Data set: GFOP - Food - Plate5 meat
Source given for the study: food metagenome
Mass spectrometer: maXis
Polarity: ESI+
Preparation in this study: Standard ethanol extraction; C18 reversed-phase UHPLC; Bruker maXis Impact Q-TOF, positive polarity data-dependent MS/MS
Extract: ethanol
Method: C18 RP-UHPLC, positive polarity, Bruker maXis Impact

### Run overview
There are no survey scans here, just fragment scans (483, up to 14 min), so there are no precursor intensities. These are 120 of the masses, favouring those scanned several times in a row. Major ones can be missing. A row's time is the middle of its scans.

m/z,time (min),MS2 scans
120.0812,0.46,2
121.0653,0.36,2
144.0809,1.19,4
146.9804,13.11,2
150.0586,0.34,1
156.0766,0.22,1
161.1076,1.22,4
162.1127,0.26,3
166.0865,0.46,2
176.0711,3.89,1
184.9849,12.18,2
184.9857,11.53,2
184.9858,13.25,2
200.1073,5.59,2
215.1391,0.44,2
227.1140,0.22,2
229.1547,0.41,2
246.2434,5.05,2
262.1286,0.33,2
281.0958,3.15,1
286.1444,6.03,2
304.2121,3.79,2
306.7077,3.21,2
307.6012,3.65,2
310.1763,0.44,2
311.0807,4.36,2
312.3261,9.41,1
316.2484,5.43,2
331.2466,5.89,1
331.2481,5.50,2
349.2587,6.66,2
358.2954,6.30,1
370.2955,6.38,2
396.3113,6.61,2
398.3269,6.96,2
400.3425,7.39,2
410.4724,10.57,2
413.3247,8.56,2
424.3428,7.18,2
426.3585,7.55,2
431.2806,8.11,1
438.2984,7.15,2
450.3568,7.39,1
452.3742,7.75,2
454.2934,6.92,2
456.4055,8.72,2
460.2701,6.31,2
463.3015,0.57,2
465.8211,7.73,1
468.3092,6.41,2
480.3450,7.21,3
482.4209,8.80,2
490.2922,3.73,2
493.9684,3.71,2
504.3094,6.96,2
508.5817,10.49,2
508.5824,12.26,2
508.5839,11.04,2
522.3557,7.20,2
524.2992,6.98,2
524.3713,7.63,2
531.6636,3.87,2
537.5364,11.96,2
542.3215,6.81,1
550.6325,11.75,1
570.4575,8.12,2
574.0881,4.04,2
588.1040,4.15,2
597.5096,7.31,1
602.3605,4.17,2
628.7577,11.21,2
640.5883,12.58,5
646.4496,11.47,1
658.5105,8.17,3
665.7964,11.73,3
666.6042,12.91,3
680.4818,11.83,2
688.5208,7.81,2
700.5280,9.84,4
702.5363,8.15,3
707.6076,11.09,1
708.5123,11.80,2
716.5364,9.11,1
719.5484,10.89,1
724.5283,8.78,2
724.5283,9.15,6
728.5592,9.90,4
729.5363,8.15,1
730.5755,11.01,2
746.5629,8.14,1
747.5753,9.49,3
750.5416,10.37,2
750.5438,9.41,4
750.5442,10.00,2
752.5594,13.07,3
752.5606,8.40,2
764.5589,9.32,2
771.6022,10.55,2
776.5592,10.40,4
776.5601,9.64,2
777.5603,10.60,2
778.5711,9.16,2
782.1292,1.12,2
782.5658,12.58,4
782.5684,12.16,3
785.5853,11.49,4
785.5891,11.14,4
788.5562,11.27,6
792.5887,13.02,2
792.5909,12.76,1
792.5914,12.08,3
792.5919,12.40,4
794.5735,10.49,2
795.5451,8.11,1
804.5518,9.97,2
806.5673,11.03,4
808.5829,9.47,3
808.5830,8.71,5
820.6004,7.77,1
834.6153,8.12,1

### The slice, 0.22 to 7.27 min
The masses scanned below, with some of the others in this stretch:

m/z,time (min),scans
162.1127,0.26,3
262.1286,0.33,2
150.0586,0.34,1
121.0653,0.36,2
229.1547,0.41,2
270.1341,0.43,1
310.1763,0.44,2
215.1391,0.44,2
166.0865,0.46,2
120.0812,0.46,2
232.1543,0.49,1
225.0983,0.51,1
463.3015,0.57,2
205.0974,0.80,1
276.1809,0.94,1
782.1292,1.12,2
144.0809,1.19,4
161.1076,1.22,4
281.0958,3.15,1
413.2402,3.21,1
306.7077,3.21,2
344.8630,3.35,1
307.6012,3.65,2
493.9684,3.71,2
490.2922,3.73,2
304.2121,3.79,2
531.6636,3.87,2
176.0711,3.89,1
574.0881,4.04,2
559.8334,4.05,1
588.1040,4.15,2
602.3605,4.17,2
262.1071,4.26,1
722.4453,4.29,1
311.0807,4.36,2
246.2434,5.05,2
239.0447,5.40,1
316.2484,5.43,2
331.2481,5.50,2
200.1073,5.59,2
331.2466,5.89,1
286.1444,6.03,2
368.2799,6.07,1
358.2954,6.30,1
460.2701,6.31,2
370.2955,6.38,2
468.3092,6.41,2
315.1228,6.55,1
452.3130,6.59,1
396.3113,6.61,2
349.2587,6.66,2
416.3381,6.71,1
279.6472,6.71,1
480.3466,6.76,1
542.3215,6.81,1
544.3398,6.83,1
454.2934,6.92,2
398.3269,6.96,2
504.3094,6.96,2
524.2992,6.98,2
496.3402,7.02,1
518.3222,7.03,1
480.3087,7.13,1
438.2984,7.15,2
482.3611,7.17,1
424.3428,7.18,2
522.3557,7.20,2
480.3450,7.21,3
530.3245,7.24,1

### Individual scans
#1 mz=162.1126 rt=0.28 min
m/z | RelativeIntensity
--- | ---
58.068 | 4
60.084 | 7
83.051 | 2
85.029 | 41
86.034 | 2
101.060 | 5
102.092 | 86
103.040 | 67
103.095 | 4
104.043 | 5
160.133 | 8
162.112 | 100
C7H15NO3, seen as [M+H]+. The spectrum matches Carnitine, C[N+](C)(C)CC(O)CC(=O)[O-] (MSI level 2). Compound class: Organic nitrogen compounds / Organonitrogen compounds.
Peaks: m/z 85.029 C4H5O2+ acylcarnitine marker; m/z 102.092 C5H12NO+ loss of C2H4O2; m/z 103.040 C4H7O3+ loss of C3H9N; m/z 162.112 C7H16NO3+ (precursor)

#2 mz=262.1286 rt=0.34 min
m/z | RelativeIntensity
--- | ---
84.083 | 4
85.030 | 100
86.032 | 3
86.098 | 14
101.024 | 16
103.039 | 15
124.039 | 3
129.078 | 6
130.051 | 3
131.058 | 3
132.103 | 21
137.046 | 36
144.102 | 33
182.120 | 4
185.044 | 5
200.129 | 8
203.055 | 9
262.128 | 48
Lipid: CAR 4:1;O2 (C11H19NO6, [M+H]+).
Peaks: m/z 101.024 C4H5O3+ loss of C7H15NO3; m/z 103.039 C4H7O3+ loss of C7H13NO3; m/z 132.103 C6H14NO2+ loss of C5H6O4; m/z 137.046 C4H9O5+ loss of C7H11NO; m/z 144.102 C7H14NO2+ loss of C4H6O4; m/z 185.044 C8H9O5+; m/z 200.129 C10H18NO3+ loss of CH2O3; m/z 203.055 C8H11O6+ loss of C3H9N; m/z 262.128 C11H20NO6+ (precursor)

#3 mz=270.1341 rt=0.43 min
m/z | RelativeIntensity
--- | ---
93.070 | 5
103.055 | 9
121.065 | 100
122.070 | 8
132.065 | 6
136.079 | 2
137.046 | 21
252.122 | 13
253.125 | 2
Composition C13H20NO5+; not identified further. Confidence 0.96. Likely class: Phenols.
Peaks: m/z 93.070 C7H9+ loss of C6H11NO5; m/z 103.055 C8H7+ loss of C5H13NO5; m/z 121.065 C8H9O+ loss of C5H11NO4; m/z 132.065 C5H10NO3+ loss of C8H10O2

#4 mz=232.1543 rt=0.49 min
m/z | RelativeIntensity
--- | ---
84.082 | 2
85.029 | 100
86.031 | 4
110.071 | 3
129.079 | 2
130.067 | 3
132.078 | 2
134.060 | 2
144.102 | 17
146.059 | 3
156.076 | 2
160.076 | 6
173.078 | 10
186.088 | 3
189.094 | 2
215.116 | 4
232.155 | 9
Composition C11H22NO4+; not identified further. Confidence 1.00. Likely class: Fatty Acyls.
Peaks: m/z 85.029 C4H5O2+ loss of C7H17NO2; m/z 144.102 C7H14NO2+ loss of C4H8O2; m/z 232.155 C11H22NO4+ (precursor)

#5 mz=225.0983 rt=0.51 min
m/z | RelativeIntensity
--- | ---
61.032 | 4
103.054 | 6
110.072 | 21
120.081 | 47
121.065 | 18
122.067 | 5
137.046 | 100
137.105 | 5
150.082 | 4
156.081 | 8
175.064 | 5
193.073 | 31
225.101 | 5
Likely formula C9H12N4O3 ([M+H]+, ion C9H13N4O3+). Confidence 0.72. Likely class: Imidazopyrimidines.
Peaks: m/z 110.072 C5H8N3+ loss of C4H5NO3; m/z 120.081 C8H10N+ loss of CH3N3O3; m/z 137.046 C5H5N4O+ loss of C4H8O2; m/z 193.073 C8H9N4O2+ loss of CH4O; m/z 225.101 C9H13N4O3+ (precursor)

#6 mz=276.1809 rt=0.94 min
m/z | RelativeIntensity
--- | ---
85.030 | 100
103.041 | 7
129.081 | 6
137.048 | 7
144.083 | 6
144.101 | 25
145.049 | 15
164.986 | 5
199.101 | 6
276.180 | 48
Lipid: CAR 6:0;O (C13H25NO5, [M+H]+). Only the carbons, unsaturation and extra oxygens of the chain are known.
Peaks: m/z 85.030 C4H5O2+ loss of C9H21NO3; m/z 276.180 C13H26NO5+ (precursor)

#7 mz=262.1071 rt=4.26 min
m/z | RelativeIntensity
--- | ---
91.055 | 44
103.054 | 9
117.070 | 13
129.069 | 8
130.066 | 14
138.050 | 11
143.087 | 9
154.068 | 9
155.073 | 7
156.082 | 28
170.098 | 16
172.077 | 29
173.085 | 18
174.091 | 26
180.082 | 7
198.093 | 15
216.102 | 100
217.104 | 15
Likely formula C14H15NO4 ([M+H]+, ion C14H16NO4+). Confidence 0.91.
Peaks: m/z 91.055 C7H7+ loss of C7H9NO4; m/z 103.054 C8H7+ loss of C6H9NO4; m/z 117.070 C9H9+ loss of C5H7NO4; m/z 129.069 C10H9+ loss of C4H7NO4; m/z 130.066 C9H8N+ loss of C5H8O4; m/z 143.087 C11H11+ loss of C3H5NO4; m/z 156.082 C11H10N+ loss of C3H6O4; m/z 172.077 C11H10NO+ loss of C3H6O3; m/z 173.085 C11H11NO+•; m/z 174.091 C11H12NO+ loss of C3H4O3; m/z 180.082 C13H10N+; m/z 216.102 C13H14NO2+ loss of CH2O2

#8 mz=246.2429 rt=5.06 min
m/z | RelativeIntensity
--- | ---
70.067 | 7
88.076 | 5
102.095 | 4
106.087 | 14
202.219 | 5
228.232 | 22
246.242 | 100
Composition C14H32NO2+; not identified further. Confidence 1.00.
Peaks: m/z 228.232 C14H30NO+ loss of H2O; m/z 246.242 C14H32NO2+ (precursor)

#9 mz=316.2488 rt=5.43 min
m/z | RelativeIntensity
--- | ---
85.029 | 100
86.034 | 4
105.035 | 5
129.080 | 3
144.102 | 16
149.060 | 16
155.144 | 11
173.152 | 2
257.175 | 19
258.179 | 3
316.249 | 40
CAR 10:0, C17H33NO4, [M+H]+; acylcarnitine by its class-specific fragments.
Peaks: m/z 85.029 C4H5O2+; m/z 144.102 C7H14NO2+ loss of C10H20O2; m/z 149.060 C9H9O2+; m/z 155.144 C10H19O+ loss of C7H15NO3; m/z 257.175 C14H25O4+ loss of C3H9N; m/z 316.249 C17H34NO4+ (precursor)

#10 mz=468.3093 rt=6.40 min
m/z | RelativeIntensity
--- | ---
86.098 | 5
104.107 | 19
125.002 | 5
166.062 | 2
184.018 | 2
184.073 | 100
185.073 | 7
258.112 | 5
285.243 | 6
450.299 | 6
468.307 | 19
[M+H]+ of LPC 14:0, C22H46NO7P (rule-based lipid annotation). The spectrum gives chain length, not branching or attachment site.
Peaks: m/z 104.107 C5H14NO+; m/z 285.243 C17H33O3+ loss of C5H14NO4P; m/z 450.299 C22H45NO6P+ loss of H2O; m/z 468.307 C22H47NO7P+ (precursor)

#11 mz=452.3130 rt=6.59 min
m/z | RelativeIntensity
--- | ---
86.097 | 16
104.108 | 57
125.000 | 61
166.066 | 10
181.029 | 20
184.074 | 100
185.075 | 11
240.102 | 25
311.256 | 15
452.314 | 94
Tentatively the lipid LPC O-14:1 (C22H46NO6P, [M+H]+). Confidence 0.61.
Peaks: m/z 86.097 C5H12N+; m/z 104.108 C5H14NO+; m/z 125.000 C2H6O4P+; m/z 452.314 C22H47NO6P+ (precursor)

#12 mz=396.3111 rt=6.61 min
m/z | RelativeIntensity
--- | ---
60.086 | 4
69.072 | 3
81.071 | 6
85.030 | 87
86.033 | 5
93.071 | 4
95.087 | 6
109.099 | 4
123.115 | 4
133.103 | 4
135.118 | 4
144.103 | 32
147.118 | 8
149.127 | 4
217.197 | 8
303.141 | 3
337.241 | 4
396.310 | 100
Best ion formula, uncertain: C23H42NO4+. The call may need more than this one scan. Confidence 0.66.
Peaks: m/z 85.030 C4H5O2+; m/z 93.071 C7H9+; m/z 135.118 C10H15+; m/z 144.103 C7H14NO2+; m/z 147.118 C11H15+; m/z 396.310 C23H42NO4+ (precursor)

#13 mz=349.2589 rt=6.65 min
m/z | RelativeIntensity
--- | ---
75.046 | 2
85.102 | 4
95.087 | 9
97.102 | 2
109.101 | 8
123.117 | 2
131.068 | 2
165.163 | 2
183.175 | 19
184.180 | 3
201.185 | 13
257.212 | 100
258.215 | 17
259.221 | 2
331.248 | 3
Likely formula C18H36O6 ([M+H]+, ion C18H37O6+). Confidence 0.99. Likely class: Glycerolipids.
Peaks: m/z 95.087 C7H11+; m/z 109.101 C8H13+; m/z 183.175 C12H23O+ loss of C6H14O5; m/z 201.185 C12H25O2+ loss of C6H12O4; m/z 257.212 C15H29O3+ loss of C3H8O3
Possible structures for C18H36O6 [M+H]+ (probability): [3-(2,3-dihydroxypropoxy)-2-hydroxypropyl] dodecanoate, CCCCCCCCCCCC(=O)OCC(O)COCC(O)CO (0.31); [2-(2,3-dihydroxypropoxy)-3-hydroxypropyl] dodecanoate, CCCCCCCCCCCC(=O)OCC(CO)OCC(O)CO (0.04); not listed (0.65)

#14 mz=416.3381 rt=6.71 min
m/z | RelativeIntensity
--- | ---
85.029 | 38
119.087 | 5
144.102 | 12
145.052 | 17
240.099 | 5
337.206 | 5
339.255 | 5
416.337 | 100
acylcarnitine; CAR 16:0;O; C23H45NO5; [M+H]+.
Peaks: m/z 85.029 C4H5O2+; m/z 119.087 C9H11+; m/z 144.102 C7H14NO2+; m/z 416.337 C23H46NO5+ (precursor)

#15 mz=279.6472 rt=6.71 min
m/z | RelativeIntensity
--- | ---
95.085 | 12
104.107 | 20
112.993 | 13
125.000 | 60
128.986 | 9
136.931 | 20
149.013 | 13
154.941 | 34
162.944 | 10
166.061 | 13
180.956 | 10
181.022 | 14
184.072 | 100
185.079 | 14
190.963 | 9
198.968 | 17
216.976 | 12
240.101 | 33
No formula scored well. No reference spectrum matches.

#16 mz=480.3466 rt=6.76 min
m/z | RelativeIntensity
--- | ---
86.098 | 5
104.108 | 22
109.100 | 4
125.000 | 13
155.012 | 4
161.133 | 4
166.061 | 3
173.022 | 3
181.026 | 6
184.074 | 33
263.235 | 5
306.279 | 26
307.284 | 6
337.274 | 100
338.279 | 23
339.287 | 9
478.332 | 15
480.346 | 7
Tentatively the lipid LPE O-19:1 (C24H50NO6P, [M+H]+). Confidence 0.66.
Peaks: m/z 104.108 C5H14NO+; m/z 125.000 C2H6O4P+; m/z 155.012 C3H8O5P+; m/z 181.026 C5H10O5P+; m/z 337.274 C21H37O3+; m/z 480.346 C24H51NO6P+ (precursor)

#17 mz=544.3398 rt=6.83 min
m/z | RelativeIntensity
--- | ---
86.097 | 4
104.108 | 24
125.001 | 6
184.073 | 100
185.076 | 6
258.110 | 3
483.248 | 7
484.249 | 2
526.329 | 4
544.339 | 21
Level 3: LPC 20:4 | C28H50NO7P | [M+H]+. The chain is known only by its carbons and double bonds.
Peaks: m/z 86.097 C5H12N+; m/z 104.108 C5H14NO+; m/z 125.001 C2H6O4P+; m/z 544.339 C28H51NO7P+ (precursor)

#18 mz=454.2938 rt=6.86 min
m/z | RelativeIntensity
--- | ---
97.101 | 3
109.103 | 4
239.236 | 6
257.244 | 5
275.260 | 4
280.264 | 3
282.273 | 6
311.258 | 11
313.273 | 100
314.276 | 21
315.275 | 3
Fragments are those of a lysophosphatidylethanolamine. Mass fits LPE 16:0, C21H44NO7P, as [M+H]+.

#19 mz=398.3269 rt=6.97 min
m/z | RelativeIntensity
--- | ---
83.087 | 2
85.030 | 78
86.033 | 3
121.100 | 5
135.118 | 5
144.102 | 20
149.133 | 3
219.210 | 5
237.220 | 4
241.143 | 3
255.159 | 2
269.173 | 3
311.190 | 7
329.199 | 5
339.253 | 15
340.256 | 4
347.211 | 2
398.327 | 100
Fragments are those of a acylcarnitine. Mass fits CAR 16:1, C23H43NO4, as [M+H]+. Double-bond position and branching are not determined.
Peaks: m/z 85.030 C4H5O2+; m/z 135.118 C10H15+; m/z 144.102 C7H14NO2+; m/z 339.253 C20H35O4+ loss of C3H9N; m/z 398.327 C23H44NO4+ (precursor)

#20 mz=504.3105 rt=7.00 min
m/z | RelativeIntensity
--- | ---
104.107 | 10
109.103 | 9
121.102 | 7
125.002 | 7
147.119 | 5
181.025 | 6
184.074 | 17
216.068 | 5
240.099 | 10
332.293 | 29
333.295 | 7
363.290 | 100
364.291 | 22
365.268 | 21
Composition C25H47NO7P+; not identified further. Confidence 1.00. Likely class: Glycerophospholipids.
Peaks: m/z 104.107 C5H14NO+; m/z 121.102 C9H13+; m/z 363.290 C23H39O3+ loss of C2H8NO4P

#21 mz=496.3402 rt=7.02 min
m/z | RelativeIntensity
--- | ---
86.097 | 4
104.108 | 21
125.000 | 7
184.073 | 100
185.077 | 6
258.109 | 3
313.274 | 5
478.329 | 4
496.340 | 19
Lipid: LPC 16:0 (C24H50NO7P, [M+H]+). Branching and the place of the chain on the backbone are not determined.
Peaks: m/z 104.108 C5H14NO+; m/z 125.000 C2H6O4P+; m/z 313.274 C19H37O3+ loss of C5H14NO4P; m/z 496.340 C24H51NO7P+ (precursor)

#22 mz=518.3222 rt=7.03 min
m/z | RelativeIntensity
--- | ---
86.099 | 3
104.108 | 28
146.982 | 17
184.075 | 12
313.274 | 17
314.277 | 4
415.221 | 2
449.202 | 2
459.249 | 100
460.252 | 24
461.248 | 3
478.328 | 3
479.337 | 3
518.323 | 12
Appears at about the same time as scan 21, and the two masses fit one molecule, C24H50NO7P, as [M+H]+ there and [M+Na]+ here. Lipid LPC 16:0 (C24H50NO7P, [M+Na]+); chains and positions are not fixed. Confidence 0.96.
Peaks: m/z 104.108 C5H14NO+; m/z 146.982 C2H5NaO4P+; m/z 459.249 C21H41NaO7P+ loss of C3H9N; m/z 518.323 C24H50NNaO7P+ (precursor)

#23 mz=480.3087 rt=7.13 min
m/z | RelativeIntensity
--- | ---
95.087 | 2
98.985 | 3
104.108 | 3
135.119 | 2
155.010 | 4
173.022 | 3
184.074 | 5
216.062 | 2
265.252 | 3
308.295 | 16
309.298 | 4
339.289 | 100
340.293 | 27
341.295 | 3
Level 3: LPE 18:1 | C23H46NO7P | [M+H]+. Double-bond position and branching are not determined.
Peaks: m/z 155.010 C3H8O5P+; m/z 308.295 C20H38NO+ loss of C3H9O6P

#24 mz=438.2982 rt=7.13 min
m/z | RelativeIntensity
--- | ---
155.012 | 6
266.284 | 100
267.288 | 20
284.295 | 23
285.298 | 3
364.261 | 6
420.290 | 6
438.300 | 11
LPE O-16:1, C21H44NO6P, [M+H]+ (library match). The chain is known only by its carbons and double bonds. Class: ether lysophosphatidylethanolamine.
Peaks: m/z 155.012 C3H8O5P+; m/z 284.295 C18H38NO+ loss of C3H7O5P; m/z 420.290 C21H43NO5P+ loss of H2O; m/z 438.300 C21H45NO6P+ (precursor)

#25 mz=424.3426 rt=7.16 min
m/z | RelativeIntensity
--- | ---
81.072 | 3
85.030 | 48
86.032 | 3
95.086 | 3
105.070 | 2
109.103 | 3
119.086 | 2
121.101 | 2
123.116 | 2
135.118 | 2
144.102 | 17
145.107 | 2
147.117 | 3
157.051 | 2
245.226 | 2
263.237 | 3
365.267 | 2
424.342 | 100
Lipid CAR 18:2 (C25H46NO4, [M]+); chains and positions are not fixed. Confidence 0.93.
Peaks: m/z 85.030 C4H5O2+; m/z 95.086 C7H11+; m/z 105.070 C8H9+; m/z 119.086 C9H11+; m/z 135.118 C10H15+; m/z 144.102 C7H14NO2+; m/z 147.117 C11H15+; m/z 245.226 C18H29+ loss of C7H17NO4; m/z 263.237 C18H31O+ loss of C7H15NO3; m/z 424.342 C25H46NO4+ (precursor)

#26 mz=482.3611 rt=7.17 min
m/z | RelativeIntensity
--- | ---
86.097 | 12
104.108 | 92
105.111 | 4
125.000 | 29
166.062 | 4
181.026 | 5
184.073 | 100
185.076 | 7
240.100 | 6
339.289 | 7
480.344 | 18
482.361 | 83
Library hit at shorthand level: LPC O-16:0 | C24H52NO6P | [M+H]+. (ether lysophosphatidylcholine).
Peaks: m/z 86.097 C5H12N+; m/z 104.108 C5H14NO+; m/z 125.000 C2H6O4P+; m/z 166.062 C5H13NO3P+; m/z 482.361 C24H53NO6P+ (precursor)

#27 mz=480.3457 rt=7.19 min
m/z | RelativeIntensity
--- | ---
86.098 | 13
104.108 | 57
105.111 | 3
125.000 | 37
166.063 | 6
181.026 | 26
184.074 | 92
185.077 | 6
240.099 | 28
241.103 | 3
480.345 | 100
Composition C24H51NO6P+; not identified further. Confidence 1.00. Likely class: Glycerophospholipids.
Peaks: m/z 104.108 C5H14NO+; m/z 125.000 C2H6O4P+; m/z 166.063 C5H13NO3P+; m/z 181.026 C5H10O5P+; m/z 240.099 C8H19NO5P+; m/z 480.345 C24H51NO6P+ (precursor)

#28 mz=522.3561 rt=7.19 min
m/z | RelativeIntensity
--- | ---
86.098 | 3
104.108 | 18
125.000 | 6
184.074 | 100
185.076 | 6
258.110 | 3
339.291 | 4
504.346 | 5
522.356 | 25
LPC 18:1, C26H52NO7P, [M+H]+; lysophosphatidylcholine by its class-specific fragments. Double-bond position and branching are not determined.
Peaks: m/z 104.108 C5H14NO+; m/z 125.000 C2H6O4P+; m/z 339.291 C21H39O3+ loss of C5H14NO4P; m/z 504.346 C26H51NO6P+ loss of H2O; m/z 522.356 C26H53NO7P+ (precursor)

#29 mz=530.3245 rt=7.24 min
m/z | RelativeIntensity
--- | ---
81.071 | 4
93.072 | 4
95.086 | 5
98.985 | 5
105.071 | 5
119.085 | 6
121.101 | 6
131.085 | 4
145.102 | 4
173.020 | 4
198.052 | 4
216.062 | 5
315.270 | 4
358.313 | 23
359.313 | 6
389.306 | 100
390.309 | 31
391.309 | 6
lysophosphatidylethanolamine; LPE 22:4; C27H48NO7P; [M+H]+. The chain is known only by its carbons and double bonds.
Peaks: m/z 95.086 C7H11+; m/z 98.985 H4O4P+; m/z 105.071 C8H9+; m/z 119.085 C9H11+; m/z 121.101 C9H13+; m/z 131.085 C10H11+; m/z 145.102 C11H13+; m/z 315.270 C22H35O+; m/z 389.306 C25H41O3+ loss of C2H8NO4P

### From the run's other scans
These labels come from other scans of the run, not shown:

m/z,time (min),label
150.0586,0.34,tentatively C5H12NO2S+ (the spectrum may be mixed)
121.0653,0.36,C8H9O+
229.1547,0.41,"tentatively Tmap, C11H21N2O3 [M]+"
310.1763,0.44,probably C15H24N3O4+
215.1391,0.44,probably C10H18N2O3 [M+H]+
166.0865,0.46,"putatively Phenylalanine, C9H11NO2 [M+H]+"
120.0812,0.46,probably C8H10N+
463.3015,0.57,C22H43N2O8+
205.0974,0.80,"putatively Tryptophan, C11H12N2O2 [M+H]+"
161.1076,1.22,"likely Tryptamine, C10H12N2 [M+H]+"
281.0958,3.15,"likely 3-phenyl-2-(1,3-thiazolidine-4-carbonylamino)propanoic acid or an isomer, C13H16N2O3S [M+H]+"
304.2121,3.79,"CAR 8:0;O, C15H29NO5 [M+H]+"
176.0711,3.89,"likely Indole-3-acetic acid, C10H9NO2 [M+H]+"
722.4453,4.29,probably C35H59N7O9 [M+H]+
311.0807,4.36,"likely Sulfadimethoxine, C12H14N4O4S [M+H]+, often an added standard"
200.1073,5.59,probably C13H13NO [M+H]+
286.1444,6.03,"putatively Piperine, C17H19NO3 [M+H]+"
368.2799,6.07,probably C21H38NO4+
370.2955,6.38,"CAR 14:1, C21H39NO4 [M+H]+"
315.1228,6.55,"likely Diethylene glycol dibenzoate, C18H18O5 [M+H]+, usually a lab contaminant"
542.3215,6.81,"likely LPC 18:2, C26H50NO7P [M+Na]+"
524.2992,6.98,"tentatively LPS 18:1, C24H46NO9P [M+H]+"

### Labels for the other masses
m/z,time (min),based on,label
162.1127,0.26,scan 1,"putatively Carnitine, C7H15NO3 [M+H]+"
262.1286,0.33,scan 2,"CAR 4:1;O2, C11H19NO6 [M+H]+"
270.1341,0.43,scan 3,C13H20NO5+
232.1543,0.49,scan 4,C11H22NO4+
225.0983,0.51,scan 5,probably C9H12N4O3 [M+H]+
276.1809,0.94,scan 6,"CAR 6:0;O, C13H25NO5 [M+H]+"
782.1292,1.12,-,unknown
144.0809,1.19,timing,probably [M+H-NH3]+ of the molecule that gives 161.1076 (likely Tryptamine)
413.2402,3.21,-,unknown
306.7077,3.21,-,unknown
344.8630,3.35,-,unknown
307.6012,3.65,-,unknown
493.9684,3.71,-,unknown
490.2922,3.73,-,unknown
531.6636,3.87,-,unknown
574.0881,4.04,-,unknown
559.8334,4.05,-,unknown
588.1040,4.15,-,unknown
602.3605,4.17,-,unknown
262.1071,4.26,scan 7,probably C14H15NO4 [M+H]+
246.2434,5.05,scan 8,C14H32NO2+
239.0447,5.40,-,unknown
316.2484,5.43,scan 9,"CAR 10:0, C17H33NO4 [M+H]+"
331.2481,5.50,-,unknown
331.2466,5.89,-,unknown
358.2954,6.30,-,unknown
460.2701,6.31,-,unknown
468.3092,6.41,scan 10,"LPC 14:0, C22H46NO7P [M+H]+"
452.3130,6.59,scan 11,"tentatively LPC O-14:1, C22H46NO6P [M+H]+"
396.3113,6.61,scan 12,tentatively C23H42NO4+
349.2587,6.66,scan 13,probably C18H36O6 [M+H]+
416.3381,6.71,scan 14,"CAR 16:0;O, C23H45NO5 [M+H]+"
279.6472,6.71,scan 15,unknown
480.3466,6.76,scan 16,"tentatively LPE O-19:1, C24H50NO6P [M+H]+"
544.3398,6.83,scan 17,"LPC 20:4, C28H50NO7P [M+H]+"
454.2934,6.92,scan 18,"LPE 16:0, C21H44NO7P [M+H]+"
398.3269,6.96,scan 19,"CAR 16:1, C23H43NO4 [M+H]+"
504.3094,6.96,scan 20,C25H47NO7P+
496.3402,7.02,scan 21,"LPC 16:0, C24H50NO7P [M+H]+"
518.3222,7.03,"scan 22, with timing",probably [M+Na]+ of the molecule that gives 496.3402 (LPC 16:0)
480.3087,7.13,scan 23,"LPE 18:1, C23H46NO7P [M+H]+"
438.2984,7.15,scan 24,"putatively LPE O-16:1, C21H44NO6P [M+H]+"
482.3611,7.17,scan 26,"putatively LPC O-16:0, C24H52NO6P [M+H]+"
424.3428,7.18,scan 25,"CAR 18:2, C25H46NO4 [M]+"
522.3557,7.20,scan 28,"LPC 18:1, C26H52NO7P [M+H]+"
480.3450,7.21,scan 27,C24H51NO6P+
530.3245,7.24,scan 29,"LPE 22:4, C27H48NO7P [M+H]+"

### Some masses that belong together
- At 1.22 min, 2 masses probably come from one molecule, likely Tryptamine (C10H12N2): 161.1076 [M+H]+ and 144.0809 [M+H-NH3]+.
- At 7.02 min, 2 masses probably come from one molecule, LPC 16:0 (C24H50NO7P): 496.3402 [M+H]+ and 518.3222 [M+Na]+.